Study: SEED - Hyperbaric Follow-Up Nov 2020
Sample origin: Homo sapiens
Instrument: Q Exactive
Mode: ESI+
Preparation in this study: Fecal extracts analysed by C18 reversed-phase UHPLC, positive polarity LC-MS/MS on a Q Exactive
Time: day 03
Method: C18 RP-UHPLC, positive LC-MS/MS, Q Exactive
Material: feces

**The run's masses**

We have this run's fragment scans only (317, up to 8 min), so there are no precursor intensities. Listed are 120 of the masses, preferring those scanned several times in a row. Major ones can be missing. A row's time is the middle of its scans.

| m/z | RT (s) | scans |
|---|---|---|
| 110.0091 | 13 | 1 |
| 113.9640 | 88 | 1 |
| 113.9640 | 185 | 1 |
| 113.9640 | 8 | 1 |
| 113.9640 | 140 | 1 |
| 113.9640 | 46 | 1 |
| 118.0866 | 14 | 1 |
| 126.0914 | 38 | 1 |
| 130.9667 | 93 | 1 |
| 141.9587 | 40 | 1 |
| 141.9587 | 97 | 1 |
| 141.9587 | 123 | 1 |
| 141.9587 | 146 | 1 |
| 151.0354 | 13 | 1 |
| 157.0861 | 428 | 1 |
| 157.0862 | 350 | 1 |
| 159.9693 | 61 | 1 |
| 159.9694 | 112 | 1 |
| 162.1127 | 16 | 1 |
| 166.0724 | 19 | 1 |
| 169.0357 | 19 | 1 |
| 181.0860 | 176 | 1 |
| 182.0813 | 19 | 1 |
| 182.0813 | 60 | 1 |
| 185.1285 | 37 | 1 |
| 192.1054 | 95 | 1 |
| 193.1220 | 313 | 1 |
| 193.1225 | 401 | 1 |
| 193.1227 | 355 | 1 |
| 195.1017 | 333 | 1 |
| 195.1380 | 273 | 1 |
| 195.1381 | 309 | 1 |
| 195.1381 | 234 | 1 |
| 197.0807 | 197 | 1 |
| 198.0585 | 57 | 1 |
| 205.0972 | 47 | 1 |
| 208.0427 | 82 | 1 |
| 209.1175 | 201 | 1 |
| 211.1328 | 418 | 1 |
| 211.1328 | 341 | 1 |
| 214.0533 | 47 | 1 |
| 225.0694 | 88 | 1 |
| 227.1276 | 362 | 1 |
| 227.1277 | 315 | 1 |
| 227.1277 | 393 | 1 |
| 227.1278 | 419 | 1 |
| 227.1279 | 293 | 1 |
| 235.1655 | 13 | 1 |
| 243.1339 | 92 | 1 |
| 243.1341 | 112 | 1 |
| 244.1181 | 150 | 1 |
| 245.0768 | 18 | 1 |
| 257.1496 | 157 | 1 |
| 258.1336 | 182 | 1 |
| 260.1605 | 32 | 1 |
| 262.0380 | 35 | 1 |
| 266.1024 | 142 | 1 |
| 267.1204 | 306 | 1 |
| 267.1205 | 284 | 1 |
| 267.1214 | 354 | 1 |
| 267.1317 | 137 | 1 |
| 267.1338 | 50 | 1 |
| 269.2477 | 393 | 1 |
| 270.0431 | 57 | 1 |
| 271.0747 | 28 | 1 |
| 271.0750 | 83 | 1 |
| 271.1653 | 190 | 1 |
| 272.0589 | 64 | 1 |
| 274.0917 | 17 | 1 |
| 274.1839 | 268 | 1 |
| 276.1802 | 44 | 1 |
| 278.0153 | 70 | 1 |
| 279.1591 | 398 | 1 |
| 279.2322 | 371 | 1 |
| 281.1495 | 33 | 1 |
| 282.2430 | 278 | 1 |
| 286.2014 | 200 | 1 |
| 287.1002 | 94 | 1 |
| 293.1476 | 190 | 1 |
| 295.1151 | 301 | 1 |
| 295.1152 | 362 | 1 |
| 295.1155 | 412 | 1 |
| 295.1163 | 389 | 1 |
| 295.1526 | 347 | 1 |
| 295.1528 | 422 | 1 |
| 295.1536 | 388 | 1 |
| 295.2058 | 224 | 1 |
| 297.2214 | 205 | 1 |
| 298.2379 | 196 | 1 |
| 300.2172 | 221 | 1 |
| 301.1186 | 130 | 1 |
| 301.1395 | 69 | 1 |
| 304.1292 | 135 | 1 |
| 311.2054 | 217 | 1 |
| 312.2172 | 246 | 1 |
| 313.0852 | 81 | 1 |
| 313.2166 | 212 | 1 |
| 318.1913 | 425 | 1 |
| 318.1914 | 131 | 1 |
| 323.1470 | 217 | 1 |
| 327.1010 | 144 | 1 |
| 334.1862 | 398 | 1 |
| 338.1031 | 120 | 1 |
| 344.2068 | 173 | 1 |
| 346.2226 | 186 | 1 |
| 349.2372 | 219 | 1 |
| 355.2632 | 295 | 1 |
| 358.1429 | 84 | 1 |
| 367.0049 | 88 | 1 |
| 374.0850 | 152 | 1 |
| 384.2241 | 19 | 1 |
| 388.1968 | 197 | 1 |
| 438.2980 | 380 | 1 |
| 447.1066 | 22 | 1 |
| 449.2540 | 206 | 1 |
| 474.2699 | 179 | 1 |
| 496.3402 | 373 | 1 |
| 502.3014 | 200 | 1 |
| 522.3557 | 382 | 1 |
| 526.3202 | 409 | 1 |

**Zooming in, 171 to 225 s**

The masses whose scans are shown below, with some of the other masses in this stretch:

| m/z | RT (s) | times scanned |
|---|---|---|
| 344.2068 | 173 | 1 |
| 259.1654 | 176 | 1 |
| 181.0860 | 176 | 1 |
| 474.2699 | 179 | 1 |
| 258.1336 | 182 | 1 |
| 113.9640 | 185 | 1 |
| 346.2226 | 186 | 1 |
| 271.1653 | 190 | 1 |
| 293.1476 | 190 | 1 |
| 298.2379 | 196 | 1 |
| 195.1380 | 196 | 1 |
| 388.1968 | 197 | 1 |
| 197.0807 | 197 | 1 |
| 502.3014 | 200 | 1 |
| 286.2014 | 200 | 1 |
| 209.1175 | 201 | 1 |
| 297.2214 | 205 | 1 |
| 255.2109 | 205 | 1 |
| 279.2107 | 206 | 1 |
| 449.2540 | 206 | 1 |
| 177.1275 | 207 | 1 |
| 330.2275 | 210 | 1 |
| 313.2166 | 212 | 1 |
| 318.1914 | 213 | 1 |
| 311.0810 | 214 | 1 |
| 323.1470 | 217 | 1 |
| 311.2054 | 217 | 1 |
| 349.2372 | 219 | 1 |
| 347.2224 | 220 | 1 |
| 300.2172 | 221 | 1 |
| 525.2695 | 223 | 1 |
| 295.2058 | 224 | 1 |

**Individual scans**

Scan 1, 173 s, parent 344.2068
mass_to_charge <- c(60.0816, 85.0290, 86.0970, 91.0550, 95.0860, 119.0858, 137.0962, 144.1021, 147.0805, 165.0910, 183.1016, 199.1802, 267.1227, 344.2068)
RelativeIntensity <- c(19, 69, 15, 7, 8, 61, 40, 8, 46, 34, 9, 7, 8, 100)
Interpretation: Level 3: CAR 10:2;O2 | C17H29NO6 | [M+H]+.
Peak formulas, by exact mass: m/z 344.2068 C17H30NO6+ precursor | m/z 267.1227 C14H19O5+ | m/z 183.1016 C10H15O3+ | m/z 165.0910 C10H13O2+ | m/z 147.0805 C10H11O+ | m/z 144.1021 C7H14NO2+ | m/z 137.0962 C9H13O+ | m/z 119.0858 C9H11+ | m/z 95.0860 C7H11+ | m/z 91.0550 C7H7+ | m/z 86.0970 C5H12N+ | m/z 85.0290 C4H5O2+ | m/z 60.0816 C3H10N+

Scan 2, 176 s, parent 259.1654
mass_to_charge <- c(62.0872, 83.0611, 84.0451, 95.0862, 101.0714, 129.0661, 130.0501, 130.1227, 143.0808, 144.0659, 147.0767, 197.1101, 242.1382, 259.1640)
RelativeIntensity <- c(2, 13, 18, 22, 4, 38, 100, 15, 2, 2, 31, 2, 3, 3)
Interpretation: [M+H]+ of C12H22N2O4; a weak lead is 4-methylhexanoylglutamine, CCC(C)CCC(=O)NC(CCC(N)=O)C(=O)O or something close to it. Class: Carboxylic acids and derivatives.
Peak formulas, by exact mass: m/z 259.1640 C12H23N2O4+ precursor | m/z 147.0767 C5H11N2O3+ | m/z 130.1227 C7H16NO+ | m/z 130.0501 C5H8NO3+ | m/z 129.0661 C5H9N2O2+ | m/z 95.0862 C7H11+ | m/z 84.0451 C4H6NO+ | m/z 83.0611 C4H7N2+

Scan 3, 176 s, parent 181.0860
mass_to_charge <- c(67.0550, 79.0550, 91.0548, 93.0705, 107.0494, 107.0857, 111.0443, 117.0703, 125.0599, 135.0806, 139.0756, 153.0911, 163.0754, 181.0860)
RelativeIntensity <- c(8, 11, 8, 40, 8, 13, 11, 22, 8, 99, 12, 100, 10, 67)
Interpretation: Composition C10H13O3+; not identified further.
Peak formulas, by exact mass: m/z 181.0860 C10H13O3+ precursor | m/z 163.0754 C10H11O2+ | m/z 153.0911 C9H13O2+ | m/z 139.0756 C8H11O2+ | m/z 135.0806 C9H11O+ | m/z 125.0599 C7H9O2+ | m/z 117.0703 C9H9+ | m/z 111.0443 C6H7O2+ | m/z 107.0857 C8H11+ | m/z 107.0494 C7H7O+ | m/z 93.0705 C7H9+ | m/z 91.0548 C7H7+ | m/z 79.0550 C6H7+ | m/z 67.0550 C5H7+

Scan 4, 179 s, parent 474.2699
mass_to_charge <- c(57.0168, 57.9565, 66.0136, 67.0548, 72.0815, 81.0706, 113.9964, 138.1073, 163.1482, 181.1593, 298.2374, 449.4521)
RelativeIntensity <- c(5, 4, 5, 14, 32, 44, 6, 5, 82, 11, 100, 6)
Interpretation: Losses from the precursor: C6H8O6 to 298.2374. Small ions: 163.1482 C12H19+, 67.0548 C5H7+. No formula scored well. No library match.

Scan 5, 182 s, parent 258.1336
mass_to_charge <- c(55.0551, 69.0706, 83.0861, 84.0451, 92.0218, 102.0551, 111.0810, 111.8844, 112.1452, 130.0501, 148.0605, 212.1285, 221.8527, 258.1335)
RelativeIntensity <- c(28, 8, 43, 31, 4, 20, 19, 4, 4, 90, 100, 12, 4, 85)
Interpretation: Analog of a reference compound (CCCCC=CC(=O)NC(CCC(N)=O)C(=O)O); mass difference +0.9840, +O -HN. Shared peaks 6, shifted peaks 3. That gives C12H19NO5 ([M+H]+). Probably NH replaced by O (such as amide to acid); the site is not known. The scaffold is a hypothesis.
Peak formulas, by exact mass: m/z 258.1335 C12H20NO5+ precursor | m/z 212.1285 C11H18NO3+ | m/z 148.0605 C5H10NO4+ | m/z 130.0501 C5H8NO3+ | m/z 111.0810 C7H11O+ | m/z 102.0551 C4H8NO2+ | m/z 84.0451 C4H6NO+ | m/z 83.0861 C6H11+ | m/z 69.0706 C5H9+ | m/z 55.0551 C4H7+

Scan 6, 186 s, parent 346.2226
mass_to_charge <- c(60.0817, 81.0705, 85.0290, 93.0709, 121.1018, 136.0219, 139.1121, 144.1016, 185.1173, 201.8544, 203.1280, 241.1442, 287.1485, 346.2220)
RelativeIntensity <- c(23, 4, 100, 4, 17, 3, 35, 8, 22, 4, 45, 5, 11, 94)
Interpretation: acylcarnitine; CAR 10:1;O2; C17H31NO6; [M+H]+.
Peak formulas, by exact mass: m/z 346.2220 C17H32NO6+ precursor | m/z 241.1442 C13H21O4+ | m/z 203.1280 C10H19O4+ | m/z 185.1173 C10H17O3+ | m/z 144.1016 C7H14NO2+ | m/z 139.1121 C9H15O+ | m/z 121.1018 C9H13+ | m/z 85.0290 C4H5O2+ | m/z 81.0705 C6H9+ | m/z 60.0817 C3H10N+

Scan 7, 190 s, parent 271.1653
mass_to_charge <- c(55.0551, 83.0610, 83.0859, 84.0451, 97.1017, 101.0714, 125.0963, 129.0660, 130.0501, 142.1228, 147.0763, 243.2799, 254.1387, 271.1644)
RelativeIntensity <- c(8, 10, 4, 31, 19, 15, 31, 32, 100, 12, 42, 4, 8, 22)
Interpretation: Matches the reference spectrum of FA 8:1 amide of glutamine: C13H22N2O4, ion [M+H]+. The chain is known only by its carbons and double bonds. Class: N-acyl amide.
Peak formulas, by exact mass: m/z 271.1644 C13H23N2O4+ precursor | m/z 254.1387 C13H20NO4+ | m/z 147.0763 C5H11N2O3+ | m/z 142.1228 C8H16NO+ | m/z 130.0501 C5H8NO3+ | m/z 129.0660 C5H9N2O2+ | m/z 125.0963 C8H13O+ | m/z 101.0714 C4H9N2O+ | m/z 97.1017 C7H13+ | m/z 84.0451 C4H6NO+ | m/z 83.0859 C6H11+ | m/z 83.0610 C4H7N2+ | m/z 55.0551 C4H7+

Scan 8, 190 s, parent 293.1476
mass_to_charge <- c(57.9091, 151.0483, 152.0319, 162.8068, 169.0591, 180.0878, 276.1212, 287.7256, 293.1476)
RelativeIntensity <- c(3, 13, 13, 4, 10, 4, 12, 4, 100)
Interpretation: Comes out with scan 7, and the two masses fit one molecule, C13H22N2O4, as [M+H]+ there and [M+Na]+ here. Tentatively the lipid FA 8:1 amide of glutamine (C13H22N2O4, [M+Na]+).
Peak formulas, by exact mass: m/z 293.1476 C13H22N2NaO4+ precursor | m/z 276.1212 C13H19NNaO4+ | m/z 169.0591 C5H10N2NaO3+ | m/z 152.0319 C5H7NNaO3+ | m/z 151.0483 C5H8N2NaO2+

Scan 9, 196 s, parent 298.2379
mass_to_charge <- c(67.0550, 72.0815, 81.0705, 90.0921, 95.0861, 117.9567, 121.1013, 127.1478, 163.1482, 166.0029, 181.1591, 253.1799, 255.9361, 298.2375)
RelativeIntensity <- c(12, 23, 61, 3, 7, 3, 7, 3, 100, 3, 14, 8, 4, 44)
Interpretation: Ion C17H32NO3+, likely [M+H]+ of C17H31NO3; structure open.
Peak formulas, by exact mass: m/z 298.2375 C17H32NO3+ precursor | m/z 253.1799 C15H25O3+ | m/z 181.1591 C12H21O+ | m/z 163.1482 C12H19+ | m/z 121.1013 C9H13+ | m/z 95.0861 C7H11+ | m/z 81.0705 C6H9+ | m/z 72.0815 C4H10N+ | m/z 67.0550 C5H7+

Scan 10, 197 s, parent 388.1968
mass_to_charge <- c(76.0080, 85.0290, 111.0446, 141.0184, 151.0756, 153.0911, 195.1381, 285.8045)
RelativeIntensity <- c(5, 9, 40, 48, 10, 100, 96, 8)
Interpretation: Ion C18H30NO8+, likely [M+NH4]+ of C18H26O8; structure open.
Peak formulas, by exact mass: m/z 195.1381 C12H19O2+ | m/z 153.0911 C9H13O2+ | m/z 151.0756 C9H11O2+ | m/z 141.0184 C6H5O4+ | m/z 111.0446 C6H7O2+ | m/z 85.0290 C4H5O2+
Structure candidates for C18H26O8 [M+NH4]+, most likely first: CC(C)c1cc(O)cc(C(C)C)c1OC1OC(C(=O)O)C(O)C(O)C1O (in silico): 9% | CC(C)c1cc(OC2OC(C(=O)O)C(O)C(O)C2O)cc(C(C)C)c1O: 8% | other: 83%

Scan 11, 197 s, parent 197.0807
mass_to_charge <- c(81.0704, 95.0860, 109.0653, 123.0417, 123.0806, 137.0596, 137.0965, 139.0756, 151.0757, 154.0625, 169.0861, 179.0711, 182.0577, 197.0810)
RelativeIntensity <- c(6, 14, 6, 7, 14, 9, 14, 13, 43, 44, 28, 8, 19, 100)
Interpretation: Ion C10H13O4+, likely [M+H]+ of C10H12O4; structure open.
Peak formulas, by exact mass: m/z 197.0810 C10H13O4+ precursor | m/z 182.0577 C9H10O4+• | m/z 179.0711 C10H11O3+ | m/z 169.0861 C9H13O3+ | m/z 154.0625 C8H10O3+• | m/z 151.0757 C9H11O2+ | m/z 139.0756 C8H11O2+ | m/z 137.0596 C8H9O2+ | m/z 123.0806 C8H11O+ | m/z 109.0653 C7H9O+ | m/z 95.0860 C7H11+ | m/z 81.0704 C6H9+
Structure candidates for C10H12O4 [M+H]+, most likely first: 2,6-dimethoxy-3,5-dimethylcyclohexa-2,5-diene-1,4-dione, COC1=C(C)C(=O)C(C)=C(OC)C1=O: 7% | Aurantiogliocladin, COC1=C(OC)C(=O)C(C)=C(C)C1=O: 5% | 4,5-dimethoxy-3,6-dimethylcyclohexa-3,5-diene-1,2-dione, COC1=C(C)C(=O)C(=O)C(C)=C1OC: 4% | other: 84%

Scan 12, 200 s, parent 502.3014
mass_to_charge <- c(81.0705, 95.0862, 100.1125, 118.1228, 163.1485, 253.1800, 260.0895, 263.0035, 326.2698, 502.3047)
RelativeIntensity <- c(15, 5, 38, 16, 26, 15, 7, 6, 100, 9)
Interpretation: Losses from the precursor: C6H8O6 to 326.2698. Formula candidates: C25H44NO9+, score 0.89. Assuming C25H44NO9+: assigned ions: 326.2698 C19H36NO3+, 253.1800 C15H25O3+, 163.1485 C12H19+, 95.0862 C7H11+, 81.0705 C6H9+. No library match.

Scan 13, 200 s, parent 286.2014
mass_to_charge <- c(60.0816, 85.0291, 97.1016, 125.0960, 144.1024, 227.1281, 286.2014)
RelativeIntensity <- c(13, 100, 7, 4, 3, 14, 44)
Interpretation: Composition C15H28NO4+; not identified further. Class: Fatty Acyls.
Peak formulas, by exact mass: m/z 286.2014 C15H28NO4+ precursor | m/z 227.1281 C12H19O4+ | m/z 97.1016 C7H13+ | m/z 85.0291 C4H5O2+ | m/z 60.0816 C3H10N+

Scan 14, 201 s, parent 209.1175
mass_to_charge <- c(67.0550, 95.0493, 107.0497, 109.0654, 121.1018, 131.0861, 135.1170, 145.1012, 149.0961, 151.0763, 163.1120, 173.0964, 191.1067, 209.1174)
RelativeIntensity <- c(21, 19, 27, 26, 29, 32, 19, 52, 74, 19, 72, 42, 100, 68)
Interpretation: Composition C12H17O3+; not identified further.
Peak formulas, by exact mass: m/z 209.1174 C12H17O3+ precursor | m/z 191.1067 C12H15O2+ | m/z 173.0964 C12H13O+ | m/z 163.1120 C11H15O+ | m/z 151.0763 C9H11O2+ | m/z 149.0961 C10H13O+ | m/z 145.1012 C11H13+ | m/z 135.1170 C10H15+ | m/z 131.0861 C10H11+ | m/z 121.1018 C9H13+ | m/z 109.0654 C7H9O+ | m/z 107.0497 C7H7O+ | m/z 95.0493 C6H7O+ | m/z 67.0550 C5H7+

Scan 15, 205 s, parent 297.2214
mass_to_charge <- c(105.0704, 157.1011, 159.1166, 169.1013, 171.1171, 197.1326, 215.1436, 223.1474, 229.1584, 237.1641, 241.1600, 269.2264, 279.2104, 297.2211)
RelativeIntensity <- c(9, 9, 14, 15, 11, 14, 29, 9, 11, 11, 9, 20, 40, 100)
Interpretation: Composition C21H29O+; not identified further. Class: Steroids and steroid derivatives.
Peak formulas, by exact mass: m/z 297.2211 C21H29O+ precursor | m/z 279.2104 C21H27+ | m/z 269.2264 C20H29+ | m/z 241.1600 C17H21O+ | m/z 237.1641 C18H21+ | m/z 229.1584 C16H21O+ | m/z 215.1436 C15H19O+ | m/z 197.1326 C15H17+ | m/z 171.1171 C13H15+ | m/z 169.1013 C13H13+ | m/z 159.1166 C12H15+ | m/z 157.1011 C12H13+ | m/z 105.0704 C8H9+

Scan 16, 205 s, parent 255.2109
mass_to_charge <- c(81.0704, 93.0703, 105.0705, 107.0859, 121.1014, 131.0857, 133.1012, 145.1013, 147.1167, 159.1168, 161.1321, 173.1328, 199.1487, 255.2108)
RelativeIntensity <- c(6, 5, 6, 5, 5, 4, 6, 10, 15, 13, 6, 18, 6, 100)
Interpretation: Composition C19H27+; not identified further. Class: Steroids and steroid derivatives.
Peak formulas, by exact mass: m/z 255.2108 C19H27+ precursor | m/z 199.1487 C15H19+ | m/z 173.1328 C13H17+ | m/z 161.1321 C12H17+ | m/z 159.1168 C12H15+ | m/z 147.1167 C11H15+ | m/z 145.1013 C11H13+ | m/z 133.1012 C10H13+ | m/z 131.0857 C10H11+ | m/z 121.1014 C9H13+ | m/z 107.0859 C8H11+ | m/z 105.0705 C8H9+ | m/z 93.0703 C7H9+ | m/z 81.0704 C6H9+
Structure candidates for C19H30O2 [M+H-2H2O]+, most likely first: CC12C=CCC1C1C(O)CC3CC(O)CCC3(C)C1CC2: 10% | other: 90%

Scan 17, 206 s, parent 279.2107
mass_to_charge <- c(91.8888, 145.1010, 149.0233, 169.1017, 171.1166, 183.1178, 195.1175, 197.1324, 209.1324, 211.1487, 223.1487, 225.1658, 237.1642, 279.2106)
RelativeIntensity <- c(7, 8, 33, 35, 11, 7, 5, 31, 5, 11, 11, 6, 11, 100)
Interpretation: Composition C21H27+; not identified further.
Peak formulas, by exact mass: m/z 279.2106 C21H27+ precursor | m/z 237.1642 C18H21+ | m/z 223.1487 C17H19+ | m/z 211.1487 C16H19+ | m/z 209.1324 C16H17+ | m/z 197.1324 C15H17+ | m/z 195.1175 C15H15+ | m/z 183.1178 C14H15+ | m/z 171.1166 C13H15+ | m/z 169.1017 C13H13+ | m/z 145.1010 C11H13+

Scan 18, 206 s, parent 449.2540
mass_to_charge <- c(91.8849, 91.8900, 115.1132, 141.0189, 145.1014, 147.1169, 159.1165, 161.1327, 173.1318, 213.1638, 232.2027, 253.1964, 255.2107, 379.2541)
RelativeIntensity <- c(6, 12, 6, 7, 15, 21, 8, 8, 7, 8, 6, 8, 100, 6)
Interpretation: Composition C25H37O7+; not identified further. Class: Steroids and steroid derivatives.
Peak formulas, by exact mass: m/z 255.2107 C19H27+ | m/z 253.1964 C19H25+ | m/z 213.1638 C16H21+ | m/z 161.1327 C12H17+ | m/z 159.1165 C12H15+ | m/z 147.1169 C11H15+ | m/z 145.1014 C11H13+ | m/z 141.0189 C6H5O4+

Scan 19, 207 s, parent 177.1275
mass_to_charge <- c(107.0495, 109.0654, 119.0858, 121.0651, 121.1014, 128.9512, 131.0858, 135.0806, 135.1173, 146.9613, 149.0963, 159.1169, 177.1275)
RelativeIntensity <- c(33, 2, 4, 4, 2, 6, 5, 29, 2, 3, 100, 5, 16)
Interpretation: Composition C12H17O+; not identified further.
Peak formulas, by exact mass: m/z 177.1275 C12H17O+ precursor | m/z 159.1169 C12H15+ | m/z 149.0963 C10H13O+ | m/z 135.0806 C9H11O+ | m/z 131.0858 C10H11+ | m/z 121.0651 C8H9O+ | m/z 107.0495 C7H7O+

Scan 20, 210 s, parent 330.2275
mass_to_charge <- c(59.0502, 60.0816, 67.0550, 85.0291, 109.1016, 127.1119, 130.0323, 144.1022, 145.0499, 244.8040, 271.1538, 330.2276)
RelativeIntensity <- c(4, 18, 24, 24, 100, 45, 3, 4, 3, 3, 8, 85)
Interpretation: Ion C17H32NO5+, likely [M+H]+ of C17H31NO5; structure open.
Peak formulas, by exact mass: m/z 330.2276 C17H32NO5+ precursor | m/z 271.1538 C14H23O5+ | m/z 144.1022 C7H14NO2+ | m/z 127.1119 C8H15O+ | m/z 109.1016 C8H13+ | m/z 85.0291 C4H5O2+ | m/z 67.0550 C5H7+ | m/z 60.0816 C3H10N+

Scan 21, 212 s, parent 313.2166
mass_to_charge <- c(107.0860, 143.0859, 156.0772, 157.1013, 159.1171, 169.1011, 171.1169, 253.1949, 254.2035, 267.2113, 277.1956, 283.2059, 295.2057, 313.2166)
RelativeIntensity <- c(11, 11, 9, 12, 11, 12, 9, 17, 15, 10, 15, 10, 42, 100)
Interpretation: Composition C21H29O2+; not identified further.
Peak formulas, by exact mass: m/z 313.2166 C21H29O2+ precursor | m/z 295.2057 C21H27O+ | m/z 283.2059 C20H27O+ | m/z 277.1956 C21H25+ | m/z 267.2113 C20H27+ | m/z 254.2035 C19H26+• | m/z 253.1949 C19H25+ | m/z 171.1169 C13H15+ | m/z 169.1011 C13H13+ | m/z 159.1171 C12H15+ | m/z 157.1013 C12H13+ | m/z 143.0859 C11H11+ | m/z 107.0860 C8H11+

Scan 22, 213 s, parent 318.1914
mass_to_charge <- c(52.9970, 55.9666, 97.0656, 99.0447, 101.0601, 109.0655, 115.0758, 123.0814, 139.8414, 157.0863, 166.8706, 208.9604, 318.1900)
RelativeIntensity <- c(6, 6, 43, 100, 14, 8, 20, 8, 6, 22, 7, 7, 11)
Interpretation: Ion C15H28NO6+, likely [M+NH4]+ of C15H24O6; structure open.
Peak formulas, by exact mass: m/z 318.1900 C15H28NO6+ precursor | m/z 157.0863 C8H13O3+ | m/z 123.0814 C8H11O+ | m/z 115.0758 C6H11O2+ | m/z 109.0655 C7H9O+ | m/z 101.0601 C5H9O2+ | m/z 99.0447 C5H7O2+ | m/z 97.0656 C6H9O+

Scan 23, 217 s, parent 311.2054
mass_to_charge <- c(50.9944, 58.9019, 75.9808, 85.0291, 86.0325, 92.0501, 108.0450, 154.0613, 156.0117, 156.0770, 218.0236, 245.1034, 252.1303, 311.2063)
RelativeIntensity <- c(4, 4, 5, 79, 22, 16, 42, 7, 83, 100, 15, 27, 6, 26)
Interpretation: Small ions: 108.0450 C6H6NO+, 92.0501 C6H6N+, 85.0291 C4H5O2+. No formula scored well. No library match.

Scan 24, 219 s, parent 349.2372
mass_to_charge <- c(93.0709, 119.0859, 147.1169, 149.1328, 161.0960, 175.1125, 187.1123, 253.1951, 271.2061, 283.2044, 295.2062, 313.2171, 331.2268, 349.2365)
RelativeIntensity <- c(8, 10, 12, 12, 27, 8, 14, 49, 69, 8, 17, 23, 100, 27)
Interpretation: [M+H]+ of C21H32O4; best candidate, uncertain: Alfadolone, CC12CC(=O)C3C(CCC4CC(O)CCC43C)C1CCC2C(=O)CO. Class: Steroids and steroid derivatives.
Peak formulas, by exact mass: m/z 349.2365 C21H33O4+ precursor | m/z 331.2268 C21H31O3+ | m/z 313.2171 C21H29O2+ | m/z 295.2062 C21H27O+ | m/z 271.2061 C19H27O+ | m/z 253.1951 C19H25+ | m/z 187.1123 C13H15O+ | m/z 175.1125 C12H15O+ | m/z 161.0960 C11H13O+ | m/z 149.1328 C11H17+ | m/z 147.1169 C11H15+ | m/z 119.0859 C9H11+ | m/z 93.0709 C7H9+
Structure candidates for C21H32O4 [M+H]+, most likely first: Alfadolone, CC12CC(=O)C3C(CCC4CC(O)CCC43C)C1CCC2C(=O)CO: 52% | CC(=O)C1(O)CCC2C3CCC4CC(O)CCC4(C)C3C(=O)CC21C: 19% | CC12CCC3C(CCC4=CC(=O)CC(O)C43C)C1CCC2C(O)CO: 5% | CC(=O)C1CCC2C3CCC4CC(O)C(O)CC4(C)C3C(=O)CC12C: 3% | other: 21%

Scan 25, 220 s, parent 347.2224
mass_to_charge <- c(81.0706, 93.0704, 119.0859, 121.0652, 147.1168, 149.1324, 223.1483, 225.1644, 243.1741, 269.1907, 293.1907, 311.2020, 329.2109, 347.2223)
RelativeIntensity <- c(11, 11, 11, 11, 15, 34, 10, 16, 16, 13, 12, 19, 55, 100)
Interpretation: Ion C21H31O4+, likely [M+H]+ of C21H30O4; structure open. Class: Steroids and steroid derivatives.
Peak formulas, by exact mass: m/z 347.2223 C21H31O4+ precursor | m/z 329.2109 C21H29O3+ | m/z 311.2020 C21H27O2+ | m/z 293.1907 C21H25O+ | m/z 269.1907 C19H25O+ | m/z 243.1741 C17H23O+ | m/z 225.1644 C17H21+ | m/z 149.1324 C11H17+ | m/z 147.1168 C11H15+ | m/z 121.0652 C8H9O+ | m/z 119.0859 C9H11+ | m/z 93.0704 C7H9+ | m/z 81.0706 C6H9+
Structure candidates, most likely first: Tetrahydrocortisone, CC12CCC(O)CC1CCC1C2C(=O)CC2(C)C1CCC2(O)C(=O)CO as [M+H-H2O]+: 19% | CC12CCCC=C1CCC1C2C(=O)CC2(C)C1CCC2(O)C(=O)CO as [M+H]+: 9% | 21-hydroxy-5beta-pregnane-3,11,20-trione, CC12CC(=O)C3C(CCC4CC(=O)CCC43C)C1CCC2C(=O)CO as [M+H]+: 6% | other: 66%

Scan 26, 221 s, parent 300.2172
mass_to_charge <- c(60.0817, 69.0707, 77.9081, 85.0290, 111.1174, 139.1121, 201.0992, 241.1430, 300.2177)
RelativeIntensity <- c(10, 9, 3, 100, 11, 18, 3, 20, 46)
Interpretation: acylcarnitine; CAR 9:1; C16H29NO4; [M+H]+.
Peak formulas, by exact mass: m/z 300.2177 C16H30NO4+ precursor | m/z 139.1121 C9H15O+ | m/z 111.1174 C8H15+ | m/z 85.0290 C4H5O2+ | m/z 69.0707 C5H9+ | m/z 60.0817 C3H10N+

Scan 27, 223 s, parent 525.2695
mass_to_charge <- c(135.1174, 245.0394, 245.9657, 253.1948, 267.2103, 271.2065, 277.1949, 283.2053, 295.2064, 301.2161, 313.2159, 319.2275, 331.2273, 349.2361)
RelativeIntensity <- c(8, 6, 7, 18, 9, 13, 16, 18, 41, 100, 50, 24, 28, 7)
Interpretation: Best ion formula, uncertain: C27H41O10+.
Peak formulas, by exact mass: m/z 331.2273 C21H31O3+ | m/z 319.2275 C20H31O3+ | m/z 313.2159 C21H29O2+ | m/z 301.2161 C20H29O2+ | m/z 295.2064 C21H27O+ | m/z 283.2053 C20H27O+ | m/z 277.1949 C21H25+ | m/z 271.2065 C19H27O+ | m/z 253.1948 C19H25+ | m/z 135.1174 C10H15+
Structure candidates for C27H40O10 [M+H]+, most likely first: CC12CCC(=O)CC1CCC1C2CCC2(C)C1CCC2(O)C(=O)COC1OC(C(=O)O)C(O)C(O)C1O (in silico): 13% | other: 87%

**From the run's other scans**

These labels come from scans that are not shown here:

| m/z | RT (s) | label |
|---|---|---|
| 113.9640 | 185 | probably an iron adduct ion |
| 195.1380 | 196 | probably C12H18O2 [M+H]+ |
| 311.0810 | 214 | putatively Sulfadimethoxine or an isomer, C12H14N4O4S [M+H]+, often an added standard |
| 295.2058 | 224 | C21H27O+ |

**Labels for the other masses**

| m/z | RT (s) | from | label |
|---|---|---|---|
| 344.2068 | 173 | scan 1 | CAR 10:2;O2, C17H29NO6 [M+H]+ |
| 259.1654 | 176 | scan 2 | tentatively 4-methylhexanoylglutamine or an isomer, C12H22N2O4 [M+H]+ |
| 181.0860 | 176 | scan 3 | C10H13O3+ |
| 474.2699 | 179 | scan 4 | unlabelled |
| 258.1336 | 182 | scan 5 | probably C12H19NO5 [M+H]+ |
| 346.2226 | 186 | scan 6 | CAR 10:1;O2, C17H31NO6 [M+H]+ |
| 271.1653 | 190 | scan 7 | putatively FA 8:1 amide of glutamine, C13H22N2O4 [M+H]+ |
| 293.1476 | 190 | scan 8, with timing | probably [M+Na]+ of the molecule that gives 271.1653 (putatively FA 8:1 amide of glutamine) |
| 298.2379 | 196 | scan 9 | probably C17H31NO3 [M+H]+ |
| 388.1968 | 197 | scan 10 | probably C18H26O8 [M+NH4]+ |
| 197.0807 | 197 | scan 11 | probably C10H12O4 [M+H]+ |
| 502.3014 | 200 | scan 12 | unlabelled |
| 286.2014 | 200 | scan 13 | C15H28NO4+ |
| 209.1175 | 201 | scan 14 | C12H17O3+ |
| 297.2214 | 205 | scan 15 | C21H29O+ |
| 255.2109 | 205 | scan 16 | C19H27+ |
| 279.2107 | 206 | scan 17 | C21H27+ |
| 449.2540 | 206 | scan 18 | C25H37O7+ |
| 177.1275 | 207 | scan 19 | C12H17O+ |
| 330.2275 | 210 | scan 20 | probably C17H31NO5 [M+H]+ |
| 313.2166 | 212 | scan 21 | C21H29O2+ |
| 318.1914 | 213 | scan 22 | probably C15H24O6 [M+NH4]+ |
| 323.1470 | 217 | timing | probably [M+Na]+ of the molecule that gives 318.1914 (C15H24O6) |
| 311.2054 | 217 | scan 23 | unlabelled |
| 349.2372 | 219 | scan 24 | tentatively Alfadolone, C21H32O4 [M+H]+ |
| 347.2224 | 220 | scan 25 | probably C21H30O4 [M+H]+ |
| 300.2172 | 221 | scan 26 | CAR 9:1, C16H29NO4 [M+H]+ |
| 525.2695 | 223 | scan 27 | tentatively C27H41O10+ |

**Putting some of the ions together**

- At 190 s, 2 masses probably come from one molecule, putatively FA 8:1 amide of glutamine (C13H22N2O4): 271.1653 [M+H]+ and 293.1476 [M+Na]+.
- At 213 s, 2 masses probably come from one molecule, C15H24O6: 318.1914 [M+NH4]+ and 323.1470 [M+Na]+.